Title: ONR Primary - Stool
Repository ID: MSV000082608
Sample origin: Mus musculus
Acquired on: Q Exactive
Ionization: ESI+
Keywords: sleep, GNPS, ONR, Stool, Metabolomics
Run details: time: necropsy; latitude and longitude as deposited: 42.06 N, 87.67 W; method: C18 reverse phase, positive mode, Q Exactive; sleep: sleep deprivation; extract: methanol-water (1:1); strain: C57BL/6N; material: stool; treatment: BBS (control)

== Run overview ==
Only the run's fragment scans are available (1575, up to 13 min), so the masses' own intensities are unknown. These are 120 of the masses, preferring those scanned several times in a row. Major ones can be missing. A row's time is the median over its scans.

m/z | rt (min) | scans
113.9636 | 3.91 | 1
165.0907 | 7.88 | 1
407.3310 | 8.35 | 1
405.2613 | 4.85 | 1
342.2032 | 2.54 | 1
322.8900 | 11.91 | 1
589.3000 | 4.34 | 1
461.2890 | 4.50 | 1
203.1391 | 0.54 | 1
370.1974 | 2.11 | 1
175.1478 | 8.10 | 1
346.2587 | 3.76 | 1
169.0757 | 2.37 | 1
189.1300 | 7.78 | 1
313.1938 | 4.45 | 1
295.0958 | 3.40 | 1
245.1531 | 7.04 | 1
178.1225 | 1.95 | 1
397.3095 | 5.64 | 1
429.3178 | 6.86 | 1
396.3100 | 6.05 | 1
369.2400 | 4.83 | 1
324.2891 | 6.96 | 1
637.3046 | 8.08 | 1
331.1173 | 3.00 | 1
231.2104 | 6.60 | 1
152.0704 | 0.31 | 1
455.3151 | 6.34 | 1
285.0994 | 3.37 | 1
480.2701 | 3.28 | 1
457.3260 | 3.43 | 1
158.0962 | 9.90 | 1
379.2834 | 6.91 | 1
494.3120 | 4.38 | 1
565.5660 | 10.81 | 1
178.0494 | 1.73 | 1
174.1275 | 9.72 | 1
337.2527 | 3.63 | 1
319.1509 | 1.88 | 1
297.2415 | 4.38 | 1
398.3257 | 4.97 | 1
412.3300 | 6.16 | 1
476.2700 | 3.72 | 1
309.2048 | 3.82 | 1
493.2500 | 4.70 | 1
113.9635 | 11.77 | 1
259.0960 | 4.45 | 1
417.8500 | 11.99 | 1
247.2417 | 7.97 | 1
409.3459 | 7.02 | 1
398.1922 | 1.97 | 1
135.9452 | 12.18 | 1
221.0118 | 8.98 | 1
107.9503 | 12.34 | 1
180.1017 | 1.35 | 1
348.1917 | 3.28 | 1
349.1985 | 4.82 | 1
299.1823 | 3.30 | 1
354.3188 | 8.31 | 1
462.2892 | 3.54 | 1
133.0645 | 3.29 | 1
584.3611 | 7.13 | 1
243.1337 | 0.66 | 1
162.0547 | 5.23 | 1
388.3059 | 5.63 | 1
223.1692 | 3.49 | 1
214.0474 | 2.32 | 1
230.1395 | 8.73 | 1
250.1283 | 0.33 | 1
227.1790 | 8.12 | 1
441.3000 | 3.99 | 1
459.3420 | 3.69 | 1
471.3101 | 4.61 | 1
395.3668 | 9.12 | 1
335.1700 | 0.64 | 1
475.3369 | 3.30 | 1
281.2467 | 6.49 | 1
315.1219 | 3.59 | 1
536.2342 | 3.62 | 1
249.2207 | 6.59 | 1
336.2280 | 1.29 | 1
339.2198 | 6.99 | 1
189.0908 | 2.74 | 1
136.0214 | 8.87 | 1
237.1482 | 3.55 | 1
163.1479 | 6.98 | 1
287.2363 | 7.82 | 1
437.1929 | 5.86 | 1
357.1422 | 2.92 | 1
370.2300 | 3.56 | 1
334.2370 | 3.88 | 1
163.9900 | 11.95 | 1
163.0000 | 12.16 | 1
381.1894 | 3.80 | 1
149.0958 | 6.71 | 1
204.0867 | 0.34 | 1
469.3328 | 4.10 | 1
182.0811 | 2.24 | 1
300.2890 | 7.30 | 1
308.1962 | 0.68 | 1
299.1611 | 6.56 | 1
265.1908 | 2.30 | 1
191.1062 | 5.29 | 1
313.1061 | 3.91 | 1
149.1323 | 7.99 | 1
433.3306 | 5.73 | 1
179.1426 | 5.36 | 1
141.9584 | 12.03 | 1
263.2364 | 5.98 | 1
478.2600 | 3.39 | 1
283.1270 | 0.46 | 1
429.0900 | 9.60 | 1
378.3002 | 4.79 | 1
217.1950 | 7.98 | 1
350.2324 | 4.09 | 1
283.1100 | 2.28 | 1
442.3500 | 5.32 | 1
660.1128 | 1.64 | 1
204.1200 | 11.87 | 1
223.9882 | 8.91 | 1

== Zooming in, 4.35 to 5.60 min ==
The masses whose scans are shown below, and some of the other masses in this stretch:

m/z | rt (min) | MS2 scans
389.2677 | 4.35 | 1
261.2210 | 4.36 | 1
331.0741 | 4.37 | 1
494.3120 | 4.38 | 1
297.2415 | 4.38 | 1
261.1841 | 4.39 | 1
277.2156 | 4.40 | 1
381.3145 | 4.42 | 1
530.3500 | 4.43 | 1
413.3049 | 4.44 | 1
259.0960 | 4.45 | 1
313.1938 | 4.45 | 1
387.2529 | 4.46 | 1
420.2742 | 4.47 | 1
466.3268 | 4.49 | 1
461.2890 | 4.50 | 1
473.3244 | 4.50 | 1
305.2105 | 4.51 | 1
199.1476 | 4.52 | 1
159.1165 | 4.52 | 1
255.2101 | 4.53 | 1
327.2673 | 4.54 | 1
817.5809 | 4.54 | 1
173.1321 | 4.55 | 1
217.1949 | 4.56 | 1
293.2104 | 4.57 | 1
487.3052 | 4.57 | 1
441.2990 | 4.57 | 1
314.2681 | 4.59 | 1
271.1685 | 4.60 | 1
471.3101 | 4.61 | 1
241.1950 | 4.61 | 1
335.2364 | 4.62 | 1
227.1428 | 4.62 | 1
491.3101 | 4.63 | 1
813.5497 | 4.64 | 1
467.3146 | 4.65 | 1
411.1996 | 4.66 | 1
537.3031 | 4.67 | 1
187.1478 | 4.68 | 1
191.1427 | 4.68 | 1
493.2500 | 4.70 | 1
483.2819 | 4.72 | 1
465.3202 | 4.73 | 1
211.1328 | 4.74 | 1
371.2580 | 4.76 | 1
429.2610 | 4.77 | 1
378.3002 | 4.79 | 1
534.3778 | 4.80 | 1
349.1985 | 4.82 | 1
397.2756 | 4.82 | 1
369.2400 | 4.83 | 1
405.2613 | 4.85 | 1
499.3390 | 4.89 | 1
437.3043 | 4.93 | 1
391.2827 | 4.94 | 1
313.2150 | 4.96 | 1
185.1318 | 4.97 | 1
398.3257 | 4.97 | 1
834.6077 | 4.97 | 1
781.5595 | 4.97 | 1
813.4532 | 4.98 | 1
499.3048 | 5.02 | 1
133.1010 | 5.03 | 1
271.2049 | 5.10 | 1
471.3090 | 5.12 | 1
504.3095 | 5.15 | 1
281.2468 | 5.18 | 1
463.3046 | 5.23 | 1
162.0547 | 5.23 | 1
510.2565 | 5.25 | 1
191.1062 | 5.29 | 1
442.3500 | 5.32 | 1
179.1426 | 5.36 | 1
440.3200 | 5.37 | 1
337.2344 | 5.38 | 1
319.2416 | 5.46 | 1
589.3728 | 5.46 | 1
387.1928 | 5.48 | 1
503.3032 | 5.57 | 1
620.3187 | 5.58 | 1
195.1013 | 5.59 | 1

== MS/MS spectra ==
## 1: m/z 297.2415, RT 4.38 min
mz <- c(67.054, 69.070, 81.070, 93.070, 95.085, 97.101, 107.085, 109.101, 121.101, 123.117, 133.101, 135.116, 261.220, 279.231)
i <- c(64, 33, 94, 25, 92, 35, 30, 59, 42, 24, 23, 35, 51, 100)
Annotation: The ion is C18H33O3+.
Assigned peaks: 279.231 = C18H31O2+ loss of H2O | 261.220 = C18H29O+ loss of 2 H2O | 135.116 = C10H15+ loss of C8H18O3 | 133.101 = C10H13+ | 123.117 = C9H15+ loss of C9H18O3 | 121.101 = C9H13+ loss of C9H20O3 | 109.101 = C8H13+ loss of C10H20O3 | 107.085 = C8H11+ loss of C10H22O3 | 97.101 = C7H13+ | 95.085 = C7H11+ | 93.070 = C7H9+ | 81.070 = C6H9+ | 69.070 = C5H9+ | 67.054 = C5H7+

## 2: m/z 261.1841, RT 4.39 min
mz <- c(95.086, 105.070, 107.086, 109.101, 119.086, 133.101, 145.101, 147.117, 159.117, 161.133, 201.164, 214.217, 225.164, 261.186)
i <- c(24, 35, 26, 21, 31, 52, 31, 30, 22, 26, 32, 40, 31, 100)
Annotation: The ion is C17H25O2+.
Assigned peaks: 261.186 = C17H25O2+ (precursor) | 225.164 = C17H21+ loss of 2 H2O | 201.164 = C15H21+ loss of C2H4O2 | 161.133 = C12H17+ loss of C5H8O2 | 159.117 = C12H15+ loss of C5H10O2 | 147.117 = C11H15+ loss of C6H10O2 | 145.101 = C11H13+ loss of C6H12O2 | 133.101 = C10H13+ loss of C7H12O2 | 119.086 = C9H11+ loss of C8H14O2 | 109.101 = C8H13+ loss of C9H12O2 | 107.086 = C8H11+ loss of C9H14O2 | 105.070 = C8H9+ loss of C9H16O2 | 95.086 = C7H11+ loss of C10H14O2

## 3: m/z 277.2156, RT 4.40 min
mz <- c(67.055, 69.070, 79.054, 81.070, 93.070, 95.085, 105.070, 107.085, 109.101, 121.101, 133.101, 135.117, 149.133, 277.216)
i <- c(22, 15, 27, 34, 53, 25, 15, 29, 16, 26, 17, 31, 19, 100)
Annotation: The ion is C18H29O2+.
Assigned peaks: 277.216 = C18H29O2+ (precursor) | 149.133 = C11H17+ loss of C7H12O2 | 135.117 = C10H15+ loss of C8H14O2 | 133.101 = C10H13+ loss of C8H16O2 | 121.101 = C9H13+ loss of C9H16O2 | 109.101 = C8H13+ loss of C10H16O2 | 107.085 = C8H11+ loss of C10H18O2 | 105.070 = C8H9+ loss of C10H20O2 | 95.085 = C7H11+ loss of C11H18O2 | 93.070 = C7H9+ loss of C11H20O2 | 81.070 = C6H9+ loss of C12H20O2 | 79.054 = C6H7+ loss of C12H22O2 | 69.070 = C5H9+ | 67.055 = C5H7+

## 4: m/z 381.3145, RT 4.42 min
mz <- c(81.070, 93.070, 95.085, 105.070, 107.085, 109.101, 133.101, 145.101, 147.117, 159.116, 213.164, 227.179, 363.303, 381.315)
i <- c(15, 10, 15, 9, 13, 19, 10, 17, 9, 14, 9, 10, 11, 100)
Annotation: Level 3: related to the [M+H-H2O]+ ion of 24-oxocholesterol (LMST01010133), CC(C)C(=O)CCC(C)C1CCC2C3CC=C4CC(O)CCC4(C)C3CCC12C, with -H2 (-2.0157 Da). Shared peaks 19, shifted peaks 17. Ion formula C27H41O+. The link is tentative.
Assigned peaks: 381.315 = C27H41O+ (precursor) | 363.303 = C27H39+ loss of H2O | 227.179 = C17H23+ loss of C10H18O | 213.164 = C16H21+ loss of C11H20O | 159.116 = C12H15+ | 147.117 = C11H15+ | 145.101 = C11H13+ | 133.101 = C10H13+ | 109.101 = C8H13+ | 107.085 = C8H11+ | 105.070 = C8H9+ | 95.085 = C7H11+ | 93.070 = C7H9+ | 81.070 = C6H9+

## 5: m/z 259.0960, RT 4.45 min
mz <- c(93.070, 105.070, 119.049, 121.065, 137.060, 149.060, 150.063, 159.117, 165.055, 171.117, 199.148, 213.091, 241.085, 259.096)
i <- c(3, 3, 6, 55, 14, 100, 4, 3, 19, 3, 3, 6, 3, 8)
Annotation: The ion is C15H15O4+. Likely class: Stilbenes.
Assigned peaks: 259.096 = C15H15O4+ (precursor) | 213.091 = C14H13O2+ loss of CH2O2 | 165.055 = C9H9O3+ loss of C6H6O | 149.060 = C9H9O2+ loss of C6H6O2 | 137.060 = C8H9O2+ loss of C7H6O2 | 121.065 = C8H9O+ loss of C7H6O3 | 119.049 = C8H7O+ loss of C7H8O3

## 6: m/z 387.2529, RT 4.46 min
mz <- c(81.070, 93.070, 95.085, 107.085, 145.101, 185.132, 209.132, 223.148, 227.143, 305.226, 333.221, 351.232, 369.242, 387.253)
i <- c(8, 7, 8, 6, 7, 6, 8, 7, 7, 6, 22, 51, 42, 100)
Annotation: The ion is C24H35O4+. Likely class: Steroids and steroid derivatives.
Assigned peaks: 387.253 = C24H35O4+ (precursor) | 369.242 = C24H33O3+ loss of H2O | 351.232 = C24H31O2+ loss of 2 H2O | 333.221 = C24H29O+ loss of 3 H2O | 305.226 = C23H29+ | 227.143 = C16H19O+ loss of C8H16O3 | 223.148 = C17H19+ loss of C7H16O4 | 209.132 = C16H17+ loss of C8H18O4 | 185.132 = C14H17+ | 145.101 = C11H13+ | 107.085 = C8H11+ | 95.085 = C7H11+ | 93.070 = C7H9+ | 81.070 = C6H9+

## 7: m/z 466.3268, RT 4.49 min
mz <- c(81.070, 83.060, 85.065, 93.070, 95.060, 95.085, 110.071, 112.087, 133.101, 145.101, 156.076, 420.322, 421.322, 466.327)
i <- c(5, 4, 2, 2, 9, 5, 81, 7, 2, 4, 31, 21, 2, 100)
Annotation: The ion is C25H44N3O5+.
Assigned peaks: 466.327 = C25H44N3O5+ (precursor) | 420.322 = C24H42N3O3+ loss of CH2O2 | 156.076 = C6H10N3O2+ | 145.101 = C11H13+ | 112.087 = C5H10N3+ | 110.071 = C5H8N3+ | 95.085 = C7H11+ | 95.060 = C5H7N2+ | 83.060 = C4H7N2+ | 81.070 = C6H9+

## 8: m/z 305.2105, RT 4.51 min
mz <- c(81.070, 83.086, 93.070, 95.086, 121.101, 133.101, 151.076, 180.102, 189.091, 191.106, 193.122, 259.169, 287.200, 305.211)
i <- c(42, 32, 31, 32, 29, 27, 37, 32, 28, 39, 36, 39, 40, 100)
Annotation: The ion is C19H29O3+.
Assigned peaks: 305.211 = C19H29O3+ (precursor) | 287.200 = C19H27O2+ loss of H2O | 259.169 = C17H23O2+ loss of C2H6O | 193.122 = C12H17O2+ loss of C7H12O | 191.106 = C12H15O2+ loss of C7H14O | 189.091 = C12H13O2+ loss of C7H16O | 151.076 = C9H11O2+ loss of C10H18O | 133.101 = C10H13+ loss of C9H16O3 | 121.101 = C9H13+ loss of C10H16O3 | 95.086 = C7H11+ | 93.070 = C7H9+ | 83.086 = C6H11+ | 81.070 = C6H9+
Structure candidates for C19H28O3 [M+H]+, most likely first: 11-Ketoandrosterone, CC12CC(=O)C3C(CCC4CC(O)CCC43C)C1CCC2=O 19% | CC1CCC2(C)C(=O)CCCC2C1(C)CCC1=CC(=O)OC1 4% | not listed 77%

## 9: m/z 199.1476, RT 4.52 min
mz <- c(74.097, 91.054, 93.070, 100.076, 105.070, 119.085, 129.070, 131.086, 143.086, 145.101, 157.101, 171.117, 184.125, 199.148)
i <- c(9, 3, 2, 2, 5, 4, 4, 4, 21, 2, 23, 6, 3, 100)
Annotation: The ion is C15H19+.
Assigned peaks: 199.148 = C15H19+ (precursor) | 184.125 = C14H16+• | 171.117 = C13H15+ loss of C2H4 | 157.101 = C12H13+ loss of C3H6 | 145.101 = C11H13+ loss of C4H6 | 143.086 = C11H11+ loss of C4H8 | 131.086 = C10H11+ loss of C5H8 | 129.070 = C10H9+ loss of C5H10 | 119.085 = C9H11+ loss of C6H8 | 105.070 = C8H9+ loss of C7H10 | 93.070 = C7H9+ loss of C8H10 | 91.054 = C7H7+ loss of C8H12

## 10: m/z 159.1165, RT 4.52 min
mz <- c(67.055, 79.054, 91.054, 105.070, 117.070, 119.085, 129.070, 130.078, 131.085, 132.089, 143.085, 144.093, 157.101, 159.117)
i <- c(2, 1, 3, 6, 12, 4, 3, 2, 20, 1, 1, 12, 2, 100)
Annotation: The ion is C12H15+.
Assigned peaks: 159.117 = C12H15+ (precursor) | 144.093 = C11H12+• | 143.085 = C11H11+ loss of CH4 | 131.085 = C10H11+ loss of C2H4 | 129.070 = C10H9+ loss of C2H6 | 119.085 = C9H11+ loss of C3H4 | 117.070 = C9H9+ loss of C3H6 | 105.070 = C8H9+ loss of C4H6 | 91.054 = C7H7+ loss of C5H8 | 79.054 = C6H7+ loss of C6H8 | 67.055 = C5H7+ loss of C7H8

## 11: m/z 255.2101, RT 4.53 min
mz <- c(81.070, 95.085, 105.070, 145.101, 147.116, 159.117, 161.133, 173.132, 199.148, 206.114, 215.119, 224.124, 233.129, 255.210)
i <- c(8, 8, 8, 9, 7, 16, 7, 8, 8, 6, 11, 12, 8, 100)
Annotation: The ion is C19H27+.
Assigned peaks: 255.210 = C19H27+ (precursor) | 199.148 = C15H19+ loss of C4H8 | 173.132 = C13H17+ loss of C6H10 | 161.133 = C12H17+ loss of C7H10 | 159.117 = C12H15+ loss of C7H12 | 147.116 = C11H15+ loss of C8H12 | 145.101 = C11H13+ loss of C8H14 | 105.070 = C8H9+ loss of C11H18 | 95.085 = C7H11+ loss of C12H16 | 81.070 = C6H9+ loss of C13H18
Structure candidates, most likely first: Androsterone, CC12CCC3C(CCC4CC(O)CCC43C)C1CCC2=O as [M+H-2H2O]+ 17% | CC12CCCC1C1=CC=C3C=CCCC3(C)C1CC2 as [M+H]+ 16% | not listed 67%

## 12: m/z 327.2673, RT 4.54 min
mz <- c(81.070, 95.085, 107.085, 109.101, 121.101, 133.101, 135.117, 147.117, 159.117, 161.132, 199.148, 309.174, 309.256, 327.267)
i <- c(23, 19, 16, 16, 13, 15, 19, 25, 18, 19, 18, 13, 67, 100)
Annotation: The ion is C23H35O+. Likely class: Steroids and steroid derivatives.
Assigned peaks: 327.267 = C23H35O+ (precursor) | 309.256 = C23H33+ loss of H2O | 199.148 = C15H19+ loss of C8H16O | 161.132 = C12H17+ loss of C11H18O | 159.117 = C12H15+ loss of C11H20O | 147.117 = C11H15+ loss of C12H20O | 135.117 = C10H15+ loss of C13H20O | 133.101 = C10H13+ loss of C13H22O | 121.101 = C9H13+ | 109.101 = C8H13+ | 107.085 = C8H11+ | 95.085 = C7H11+ | 81.070 = C6H9+
Structure candidates, most likely first: C#CC(C)C1CCC2C3CC=C4CC(O)CCC4(C)C3CCC12C as [M+H]+ 11% | C=C1C=CCC23CCC4C(CCC5CC(O)CCC54C)C2CCC13 as [M+H]+ 4% | CC12CCC(O)CC1=CCC1C2CCC2(C)C(CCCC=O)CCC12 as [M+H-H2O]+ 3% | not listed 82%

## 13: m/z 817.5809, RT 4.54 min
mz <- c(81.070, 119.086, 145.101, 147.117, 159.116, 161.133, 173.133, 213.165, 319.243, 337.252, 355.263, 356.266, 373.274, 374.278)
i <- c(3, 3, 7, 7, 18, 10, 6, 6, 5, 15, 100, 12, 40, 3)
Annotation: The ion is C48H81O10+. Likely class: Steroids and steroid derivatives.
Assigned peaks: 373.274 = C24H37O3+ | 355.263 = C24H35O2+ | 337.252 = C24H33O+ | 319.243 = C24H31+ | 173.133 = C13H17+ | 161.133 = C12H17+ | 159.116 = C12H15+ | 147.117 = C11H15+ | 145.101 = C11H13+

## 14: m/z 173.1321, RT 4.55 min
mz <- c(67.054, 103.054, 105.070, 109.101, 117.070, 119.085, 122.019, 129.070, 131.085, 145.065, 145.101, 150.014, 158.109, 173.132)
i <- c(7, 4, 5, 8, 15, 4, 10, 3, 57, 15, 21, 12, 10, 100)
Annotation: The ion is C13H17+.
Assigned peaks: 173.132 = C13H17+ (precursor) | 158.109 = C12H14+• | 145.101 = C11H13+ loss of C2H4 | 131.085 = C10H11+ loss of C3H6 | 129.070 = C10H9+ loss of C3H8 | 119.085 = C9H11+ loss of C4H6 | 117.070 = C9H9+ loss of C4H8 | 109.101 = C8H13+ loss of C5H4 | 105.070 = C8H9+ loss of C5H8 | 103.054 = C8H7+ loss of C5H10 | 67.054 = C5H7+ loss of C8H10

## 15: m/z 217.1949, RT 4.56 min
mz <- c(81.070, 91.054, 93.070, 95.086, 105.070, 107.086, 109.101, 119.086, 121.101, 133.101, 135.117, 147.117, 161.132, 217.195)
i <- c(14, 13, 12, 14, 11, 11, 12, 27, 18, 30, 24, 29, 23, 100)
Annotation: The ion is C16H25+.
Assigned peaks: 217.195 = C16H25+ (precursor) | 161.132 = C12H17+ loss of C4H8 | 147.117 = C11H15+ loss of C5H10 | 135.117 = C10H15+ loss of C6H10 | 133.101 = C10H13+ loss of C6H12 | 121.101 = C9H13+ loss of C7H12 | 119.086 = C9H11+ loss of C7H14 | 109.101 = C8H13+ loss of C8H12 | 107.086 = C8H11+ loss of C8H14 | 105.070 = C8H9+ loss of C8H16 | 95.086 = C7H11+ loss of C9H14 | 93.070 = C7H9+ loss of C9H16 | 91.054 = C7H7+ loss of C9H18 | 81.070 = C6H9+ loss of C10H16

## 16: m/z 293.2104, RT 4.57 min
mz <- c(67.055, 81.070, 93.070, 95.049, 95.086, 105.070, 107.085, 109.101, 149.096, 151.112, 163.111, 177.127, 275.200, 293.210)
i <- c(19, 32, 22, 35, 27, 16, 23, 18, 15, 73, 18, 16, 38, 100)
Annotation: The ion is C18H29O3+.
Assigned peaks: 293.210 = C18H29O3+ (precursor) | 275.200 = C18H27O2+ loss of H2O | 177.127 = C12H17O+ loss of C6H12O2 | 163.111 = C11H15O+ loss of C7H14O2 | 151.112 = C10H15O+ loss of C8H14O2 | 149.096 = C10H13O+ loss of C8H16O2 | 109.101 = C8H13+ loss of C10H16O3 | 107.085 = C8H11+ loss of C10H18O3 | 105.070 = C8H9+ loss of C10H20O3 | 95.086 = C7H11+ loss of C11H18O3 | 95.049 = C6H7O+ loss of C12H22O2 | 93.070 = C7H9+ | 81.070 = C6H9+ | 67.055 = C5H7+

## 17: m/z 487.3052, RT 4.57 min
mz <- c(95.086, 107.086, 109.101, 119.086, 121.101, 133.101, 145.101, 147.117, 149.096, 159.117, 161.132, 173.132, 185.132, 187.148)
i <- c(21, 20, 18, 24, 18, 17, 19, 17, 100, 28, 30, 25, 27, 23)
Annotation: The ion is C29H43O6+.
Assigned peaks: 187.148 = C14H19+ | 185.132 = C14H17+ | 173.132 = C13H17+ | 161.132 = C12H17+ | 159.117 = C12H15+ | 149.096 = C10H13O+ | 147.117 = C11H15+ | 145.101 = C11H13+ | 133.101 = C10H13+ | 121.101 = C9H13+ | 119.086 = C9H11+ | 109.101 = C8H13+ | 107.086 = C8H11+ | 95.086 = C7H11+

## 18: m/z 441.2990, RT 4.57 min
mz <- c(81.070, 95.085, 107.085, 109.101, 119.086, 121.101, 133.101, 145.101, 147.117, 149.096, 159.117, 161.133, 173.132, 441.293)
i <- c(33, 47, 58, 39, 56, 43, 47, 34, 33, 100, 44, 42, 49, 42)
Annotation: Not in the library, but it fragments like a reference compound (COC(=O)C1(C)CCC2(C)CCC3(C)C(=C2C1)CC(=O)C1C2(C)CCC(=O)C(C)(C)C2CCC13C) offset by -42.0470 = -C3H6. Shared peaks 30, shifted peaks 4. Formula C28H40O4, [M+H]+. The formula is firmer than the structure.
Assigned peaks: 173.132 = C13H17+ | 161.133 = C12H17+ | 159.117 = C12H15+ | 149.096 = C10H13O+ | 147.117 = C11H15+ | 145.101 = C11H13+ | 133.101 = C10H13+ | 121.101 = C9H13+ | 119.086 = C9H11+ | 109.101 = C8H13+ | 107.085 = C8H11+ | 95.085 = C7H11+ | 81.070 = C6H9+

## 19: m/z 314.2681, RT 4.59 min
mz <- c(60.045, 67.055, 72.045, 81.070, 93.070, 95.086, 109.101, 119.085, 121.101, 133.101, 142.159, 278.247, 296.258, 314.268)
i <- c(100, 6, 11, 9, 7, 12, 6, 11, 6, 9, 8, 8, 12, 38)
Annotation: The ion is C18H36NO3+.
Assigned peaks: 314.268 = C18H36NO3+ (precursor) | 296.258 = C18H34NO2+ loss of H2O | 278.247 = C18H32NO+ loss of 2 H2O | 142.159 = C9H20N+ loss of C9H16O3 | 133.101 = C10H13+ | 121.101 = C9H13+ | 119.085 = C9H11+ | 109.101 = C8H13+ | 95.086 = C7H11+ | 93.070 = C7H9+ | 81.070 = C6H9+ | 72.045 = C3H6NO+ | 67.055 = C5H7+ | 60.045 = C2H6NO+
Structure candidates for C18H35NO3 [M+H]+, most likely first: 12-[5-hydroxy-6-(hydroxymethyl)piperidin-2-yl]dodecan-2-one, CC(=O)CCCCCCCCCCC1CCC(O)C(CO)N1 6% | Prosopinine, CCC(=O)CCCCCCCCCC1CCC(O)C(CO)N1 5% | 12-[5-hydroxy-6-(hydroxymethyl)piperidin-2-yl]dodecan-6-one, CCCCCC(=O)CCCCCCC1CCC(O)C(CO)N1 4% | not listed 85%

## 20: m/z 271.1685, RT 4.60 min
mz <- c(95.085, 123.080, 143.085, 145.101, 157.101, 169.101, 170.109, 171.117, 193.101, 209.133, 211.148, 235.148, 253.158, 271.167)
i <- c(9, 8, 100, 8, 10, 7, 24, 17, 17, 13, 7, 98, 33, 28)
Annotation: The ion is C18H23O2+.
Assigned peaks: 271.167 = C18H23O2+ (precursor) | 253.158 = C18H21O+ loss of H2O | 235.148 = C18H19+ loss of 2 H2O | 211.148 = C16H19+ loss of C2H4O2 | 209.133 = C16H17+ loss of C2H6O2 | 193.101 = C15H13+ | 171.117 = C13H15+ loss of C5H8O2 | 170.109 = C13H14+• | 169.101 = C13H13+ loss of C5H10O2 | 157.101 = C12H13+ loss of C6H10O2 | 145.101 = C11H13+ loss of C7H10O2 | 143.085 = C11H11+ loss of C7H12O2 | 123.080 = C8H11O+ loss of C10H12O | 95.085 = C7H11+ loss of C11H12O2

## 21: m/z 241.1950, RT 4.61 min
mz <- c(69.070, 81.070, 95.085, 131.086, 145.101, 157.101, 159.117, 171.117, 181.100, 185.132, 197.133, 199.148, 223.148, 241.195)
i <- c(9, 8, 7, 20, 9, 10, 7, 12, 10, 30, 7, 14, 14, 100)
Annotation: Best ion formula, uncertain: C18H25+.
Assigned peaks: 241.195 = C18H25+ (precursor) | 199.148 = C15H19+ loss of C3H6 | 197.133 = C15H17+ loss of C3H8 | 185.132 = C14H17+ loss of C4H8 | 171.117 = C13H15+ loss of C5H10 | 159.117 = C12H15+ loss of C6H10 | 157.101 = C12H13+ loss of C6H12 | 145.101 = C11H13+ loss of C7H12 | 131.086 = C10H11+ loss of C8H14 | 95.085 = C7H11+ loss of C11H14 | 81.070 = C6H9+ loss of C12H16 | 69.070 = C5H9+ loss of C13H16

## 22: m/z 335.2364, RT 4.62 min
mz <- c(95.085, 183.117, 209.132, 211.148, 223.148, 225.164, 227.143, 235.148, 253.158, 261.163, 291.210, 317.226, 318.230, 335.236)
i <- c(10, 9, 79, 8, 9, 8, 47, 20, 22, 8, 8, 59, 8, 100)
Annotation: Best ion formula, uncertain: C24H31O+.
Assigned peaks: 335.236 = C24H31O+ (precursor) | 317.226 = C24H29+ loss of H2O | 291.210 = C22H27+ loss of C2H4O | 261.163 = C20H21+ loss of C4H10O | 253.158 = C18H21O+ loss of C6H10 | 235.148 = C18H19+ loss of C6H12O | 227.143 = C16H19O+ loss of C8H12 | 225.164 = C17H21+ loss of C7H10O | 223.148 = C17H19+ loss of C7H12O | 211.148 = C16H19+ loss of C8H12O | 209.132 = C16H17+ loss of C8H14O | 183.117 = C14H15+ loss of C10H16O | 95.085 = C7H11+

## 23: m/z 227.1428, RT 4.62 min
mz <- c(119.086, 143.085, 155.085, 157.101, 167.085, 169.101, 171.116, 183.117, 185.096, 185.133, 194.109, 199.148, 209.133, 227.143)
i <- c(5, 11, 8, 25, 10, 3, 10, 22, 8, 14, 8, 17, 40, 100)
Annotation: The ion is C16H19O+.
Assigned peaks: 227.143 = C16H19O+ (precursor) | 209.133 = C16H17+ loss of H2O | 199.148 = C15H19+ loss of CO | 194.109 = C15H14+• | 185.133 = C14H17+ loss of C2H2O | 185.096 = C13H13O+ loss of C3H6 | 183.117 = C14H15+ loss of C2H4O | 171.116 = C13H15+ loss of C3H4O | 169.101 = C13H13+ loss of C3H6O | 167.085 = C13H11+ loss of C3H8O | 157.101 = C12H13+ loss of C4H6O | 155.085 = C12H11+ loss of C4H8O | 143.085 = C11H11+ loss of C5H8O | 119.086 = C9H11+ loss of C7H8O

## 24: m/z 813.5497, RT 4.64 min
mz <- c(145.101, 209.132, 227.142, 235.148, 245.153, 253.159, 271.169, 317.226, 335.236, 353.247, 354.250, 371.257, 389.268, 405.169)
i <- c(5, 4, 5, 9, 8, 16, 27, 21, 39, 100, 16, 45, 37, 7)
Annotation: The ion is C48H77O10+. Likely class: Steroids and steroid derivatives.
Assigned peaks: 405.169 = C25H25O5+ | 389.268 = C24H37O4+ | 371.257 = C24H35O3+ | 353.247 = C24H33O2+ | 335.236 = C24H31O+ | 317.226 = C24H29+ | 271.169 = C18H23O2+ | 253.159 = C18H21O+ | 245.153 = C16H21O2+ | 235.148 = C18H19+ | 227.142 = C16H19O+ | 209.132 = C16H17+ | 145.101 = C11H13+

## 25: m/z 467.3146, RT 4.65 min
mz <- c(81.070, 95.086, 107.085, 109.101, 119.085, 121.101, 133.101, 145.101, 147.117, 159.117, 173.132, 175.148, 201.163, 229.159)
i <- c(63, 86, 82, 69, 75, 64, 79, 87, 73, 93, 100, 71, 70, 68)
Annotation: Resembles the [M+H-H2O]+ spectrum of Asiatic Acid (CC1CCC2(C(=O)O)CCC3(C)C(=CCC4C5(C)CC(O)C(O)C(C)(CO)C5CCC43C)C2C1C, m/z 471.3469); the precursor differs by -H4. 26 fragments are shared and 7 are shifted. That gives C30H43O4+. The formula is firmer than the structure.
Assigned peaks: 201.163 = C15H21+ | 175.148 = C13H19+ | 173.132 = C13H17+ | 159.117 = C12H15+ | 147.117 = C11H15+ | 145.101 = C11H13+ | 133.101 = C10H13+ | 121.101 = C9H13+ | 119.085 = C9H11+ | 109.101 = C8H13+ | 107.085 = C8H11+ | 95.086 = C7H11+ | 81.070 = C6H9+

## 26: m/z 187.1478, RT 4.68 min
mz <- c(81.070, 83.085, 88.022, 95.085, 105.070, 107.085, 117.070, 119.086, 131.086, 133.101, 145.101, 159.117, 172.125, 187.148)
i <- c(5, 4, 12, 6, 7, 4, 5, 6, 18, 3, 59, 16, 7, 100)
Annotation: The ion is C14H19+.
Assigned peaks: 187.148 = C14H19+ (precursor) | 172.125 = C13H16+• | 159.117 = C12H15+ loss of C2H4 | 145.101 = C11H13+ loss of C3H6 | 133.101 = C10H13+ loss of C4H6 | 131.086 = C10H11+ loss of C4H8 | 119.086 = C9H11+ loss of C5H8 | 117.070 = C9H9+ loss of C5H10 | 107.085 = C8H11+ loss of C6H8 | 105.070 = C8H9+ loss of C6H10 | 95.085 = C7H11+ loss of C7H8 | 83.085 = C6H11+ loss of C8H8 | 81.070 = C6H9+ loss of C8H10

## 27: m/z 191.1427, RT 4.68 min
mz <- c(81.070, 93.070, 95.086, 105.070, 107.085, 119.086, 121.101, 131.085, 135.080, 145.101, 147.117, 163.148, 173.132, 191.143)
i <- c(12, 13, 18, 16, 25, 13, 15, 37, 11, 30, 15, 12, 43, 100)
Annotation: The ion is C13H19O+.
Assigned peaks: 191.143 = C13H19O+ (precursor) | 173.132 = C13H17+ loss of H2O | 163.148 = C12H19+ loss of CO | 147.117 = C11H15+ loss of C2H4O | 145.101 = C11H13+ loss of C2H6O | 135.080 = C9H11O+ loss of C4H8 | 131.085 = C10H11+ loss of C3H8O | 121.101 = C9H13+ loss of C4H6O | 119.086 = C9H11+ loss of C4H8O | 107.085 = C8H11+ loss of C5H8O | 105.070 = C8H9+ loss of C5H10O | 95.086 = C7H11+ loss of C6H8O | 93.070 = C7H9+ loss of C6H10O | 81.070 = C6H9+ loss of C7H10O

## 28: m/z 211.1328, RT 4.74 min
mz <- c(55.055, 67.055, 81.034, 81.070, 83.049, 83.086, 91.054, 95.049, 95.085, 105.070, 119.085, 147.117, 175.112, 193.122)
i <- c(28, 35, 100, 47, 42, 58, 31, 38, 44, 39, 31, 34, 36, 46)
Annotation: The ion is C12H19O3+.
Assigned peaks: 193.122 = C12H17O2+ loss of H2O | 175.112 = C12H15O+ loss of 2 H2O | 147.117 = C11H15+ loss of CH2O2 + H2O | 119.085 = C9H11+ loss of C3H8O3 | 105.070 = C8H9+ loss of C4H10O3 | 95.085 = C7H11+ loss of C5H8O3 | 95.049 = C6H7O+ loss of C6H12O2 | 91.054 = C7H7+ loss of C5H12O3 | 83.086 = C6H11+ loss of C6H8O3 | 83.049 = C5H7O+ loss of C7H12O2 | 81.070 = C6H9+ loss of C6H10O3 | 81.034 = C5H5O+ loss of C7H14O2 | 67.055 = C5H7+ loss of C7H12O3 | 55.055 = C4H7+ loss of C8H12O3

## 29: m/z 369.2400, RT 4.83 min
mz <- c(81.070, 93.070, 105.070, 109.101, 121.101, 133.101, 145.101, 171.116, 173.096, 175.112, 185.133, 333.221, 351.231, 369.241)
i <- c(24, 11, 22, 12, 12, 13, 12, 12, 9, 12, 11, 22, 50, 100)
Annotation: The ion is C22H34NaO3+.
Assigned peaks: 369.241 = C22H34NaO3+ (precursor) | 185.133 = C14H17+ loss of C8H17NaO3 | 175.112 = C12H15O+ loss of C10H19NaO2 | 173.096 = C12H13O+ loss of C10H21NaO2 | 171.116 = C13H15+ loss of C9H19NaO3 | 145.101 = C11H13+ | 133.101 = C10H13+ | 121.101 = C9H13+ | 109.101 = C8H13+ | 105.070 = C8H9+ | 93.070 = C7H9+ | 81.070 = C6H9+

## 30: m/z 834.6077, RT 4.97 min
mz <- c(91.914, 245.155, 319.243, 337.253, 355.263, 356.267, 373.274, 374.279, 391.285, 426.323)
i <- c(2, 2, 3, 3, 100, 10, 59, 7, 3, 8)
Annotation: The ion is C48H84NO10+.
Assigned peaks: 426.323 = C24H44NO5+ | 373.274 = C24H37O3+ | 355.263 = C24H35O2+

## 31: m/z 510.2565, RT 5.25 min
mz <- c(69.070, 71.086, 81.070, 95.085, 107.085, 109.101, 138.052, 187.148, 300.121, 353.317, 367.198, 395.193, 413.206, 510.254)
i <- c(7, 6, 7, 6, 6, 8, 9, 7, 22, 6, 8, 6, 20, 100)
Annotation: Fragments with one fitting formula: 109.101 C8H13+, 107.085 C8H11+, 95.085 C7H11+, 81.070 C6H9+, 71.086 C5H11+, 69.070 C5H9+. Ranked ion formulas (unconfirmed): C23H41KN3O7+, score 0.21; C21H41N3O9P+, score 0.14. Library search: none.

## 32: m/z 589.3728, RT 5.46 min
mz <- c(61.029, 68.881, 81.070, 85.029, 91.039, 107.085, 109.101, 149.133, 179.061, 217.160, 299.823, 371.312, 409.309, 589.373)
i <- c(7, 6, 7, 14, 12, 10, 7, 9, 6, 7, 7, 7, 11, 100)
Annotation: Best ion formula, uncertain: C34H53O8+.
Assigned peaks: 589.373 = C34H53O8+ (precursor) | 409.309 = C28H41O2+ loss of C6H12O6 | 217.160 = C15H21O+ | 149.133 = C11H17+ | 109.101 = C8H13+ | 107.085 = C8H11+ | 91.039 = C3H7O3+ | 85.029 = C4H5O2+ | 81.070 = C6H9+ | 61.029 = C2H5O2+

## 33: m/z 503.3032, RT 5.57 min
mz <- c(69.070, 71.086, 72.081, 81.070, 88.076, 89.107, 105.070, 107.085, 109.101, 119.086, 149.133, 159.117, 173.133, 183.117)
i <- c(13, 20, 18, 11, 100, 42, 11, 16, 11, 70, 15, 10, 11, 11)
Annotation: Fragments with one fitting formula: 173.133 C13H17+, 159.117 C12H15+, 149.133 C11H17+, 119.086 C9H11+, 109.101 C8H13+, 107.085 C8H11+, 105.070 C8H9+, 89.107 C4H13N2+, 88.076 C4H10NO+, 81.070 C6H9+, 72.081 C4H10N+, 71.086 C5H11+, 69.070 C5H9+. No formula scored well. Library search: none.

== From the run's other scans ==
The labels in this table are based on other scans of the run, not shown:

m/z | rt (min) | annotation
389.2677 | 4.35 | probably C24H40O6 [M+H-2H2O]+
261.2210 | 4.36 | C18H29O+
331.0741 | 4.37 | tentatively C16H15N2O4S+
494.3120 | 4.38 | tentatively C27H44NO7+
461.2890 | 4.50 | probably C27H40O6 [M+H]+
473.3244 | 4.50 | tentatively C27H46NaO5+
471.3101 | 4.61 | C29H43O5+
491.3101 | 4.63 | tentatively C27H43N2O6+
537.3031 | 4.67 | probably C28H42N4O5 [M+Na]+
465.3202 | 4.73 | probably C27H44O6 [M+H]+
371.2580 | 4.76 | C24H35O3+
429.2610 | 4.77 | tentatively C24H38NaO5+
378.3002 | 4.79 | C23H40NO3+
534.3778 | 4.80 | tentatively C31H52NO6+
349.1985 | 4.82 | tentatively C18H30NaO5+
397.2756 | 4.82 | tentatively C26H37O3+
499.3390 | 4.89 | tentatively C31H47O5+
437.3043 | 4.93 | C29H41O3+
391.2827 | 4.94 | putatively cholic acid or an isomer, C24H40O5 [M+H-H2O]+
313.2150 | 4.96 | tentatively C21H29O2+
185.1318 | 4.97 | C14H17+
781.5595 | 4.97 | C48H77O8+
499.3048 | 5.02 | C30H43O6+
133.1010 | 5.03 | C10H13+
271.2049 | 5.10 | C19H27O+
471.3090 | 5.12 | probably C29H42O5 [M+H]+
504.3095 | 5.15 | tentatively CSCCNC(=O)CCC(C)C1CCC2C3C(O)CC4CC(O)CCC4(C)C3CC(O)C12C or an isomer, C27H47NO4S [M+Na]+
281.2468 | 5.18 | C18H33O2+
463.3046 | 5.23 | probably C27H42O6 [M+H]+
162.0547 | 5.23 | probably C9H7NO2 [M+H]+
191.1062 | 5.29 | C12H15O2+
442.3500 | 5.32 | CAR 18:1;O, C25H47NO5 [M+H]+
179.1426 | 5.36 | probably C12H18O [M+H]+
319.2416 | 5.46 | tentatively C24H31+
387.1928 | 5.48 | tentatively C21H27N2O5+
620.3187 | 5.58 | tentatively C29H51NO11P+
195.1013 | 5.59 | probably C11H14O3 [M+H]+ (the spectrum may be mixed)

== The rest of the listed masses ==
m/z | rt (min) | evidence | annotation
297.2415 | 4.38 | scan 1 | C18H33O3+
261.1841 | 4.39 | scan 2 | C17H25O2+
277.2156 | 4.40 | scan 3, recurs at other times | C18H29O2+ (perhaps background, or a peak's tail)
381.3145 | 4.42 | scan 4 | C27H41O+
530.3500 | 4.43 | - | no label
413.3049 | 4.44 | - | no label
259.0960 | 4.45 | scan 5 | C15H15O4+
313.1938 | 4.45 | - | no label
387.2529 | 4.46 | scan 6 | C24H35O4+
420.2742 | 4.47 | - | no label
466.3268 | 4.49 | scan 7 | C25H44N3O5+
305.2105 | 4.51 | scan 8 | C19H29O3+
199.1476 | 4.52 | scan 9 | C15H19+
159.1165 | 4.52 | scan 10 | C12H15+
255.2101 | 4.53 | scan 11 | C19H27+
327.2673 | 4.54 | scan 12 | C23H35O+
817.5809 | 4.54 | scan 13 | C48H81O10+
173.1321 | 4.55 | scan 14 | C13H17+
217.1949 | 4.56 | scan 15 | C16H25+
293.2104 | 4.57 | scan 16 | C18H29O3+
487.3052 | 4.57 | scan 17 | C29H43O6+
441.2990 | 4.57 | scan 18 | probably C28H40O4 [M+H]+
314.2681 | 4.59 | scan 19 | C18H36NO3+
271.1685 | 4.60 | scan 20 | C18H23O2+
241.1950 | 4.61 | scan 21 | tentatively C18H25+
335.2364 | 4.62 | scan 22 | tentatively C24H31O+
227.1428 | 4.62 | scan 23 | C16H19O+
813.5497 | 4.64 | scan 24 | C48H77O10+
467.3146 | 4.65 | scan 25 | C30H43O4+
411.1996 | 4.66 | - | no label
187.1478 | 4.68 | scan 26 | C14H19+
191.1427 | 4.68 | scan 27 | C13H19O+
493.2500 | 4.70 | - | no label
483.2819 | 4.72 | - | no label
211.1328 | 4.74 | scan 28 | C12H19O3+
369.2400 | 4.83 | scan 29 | C22H34NaO3+
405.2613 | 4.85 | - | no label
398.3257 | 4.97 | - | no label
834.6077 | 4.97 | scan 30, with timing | probably [2M+NH4]+ of the molecule that gives 391.2827 (putatively cholic acid or an isomer)
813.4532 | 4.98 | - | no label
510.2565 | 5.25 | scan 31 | no label
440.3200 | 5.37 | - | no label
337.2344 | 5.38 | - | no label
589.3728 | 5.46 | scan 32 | tentatively C34H53O8+
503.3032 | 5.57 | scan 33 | no label

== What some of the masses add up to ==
- At 4.94 min, 2 masses probably come from one molecule, putatively cholic acid or an isomer (C24H40O5): 391.2827 [M+H-H2O]+ and 834.6077 [2M+NH4]+.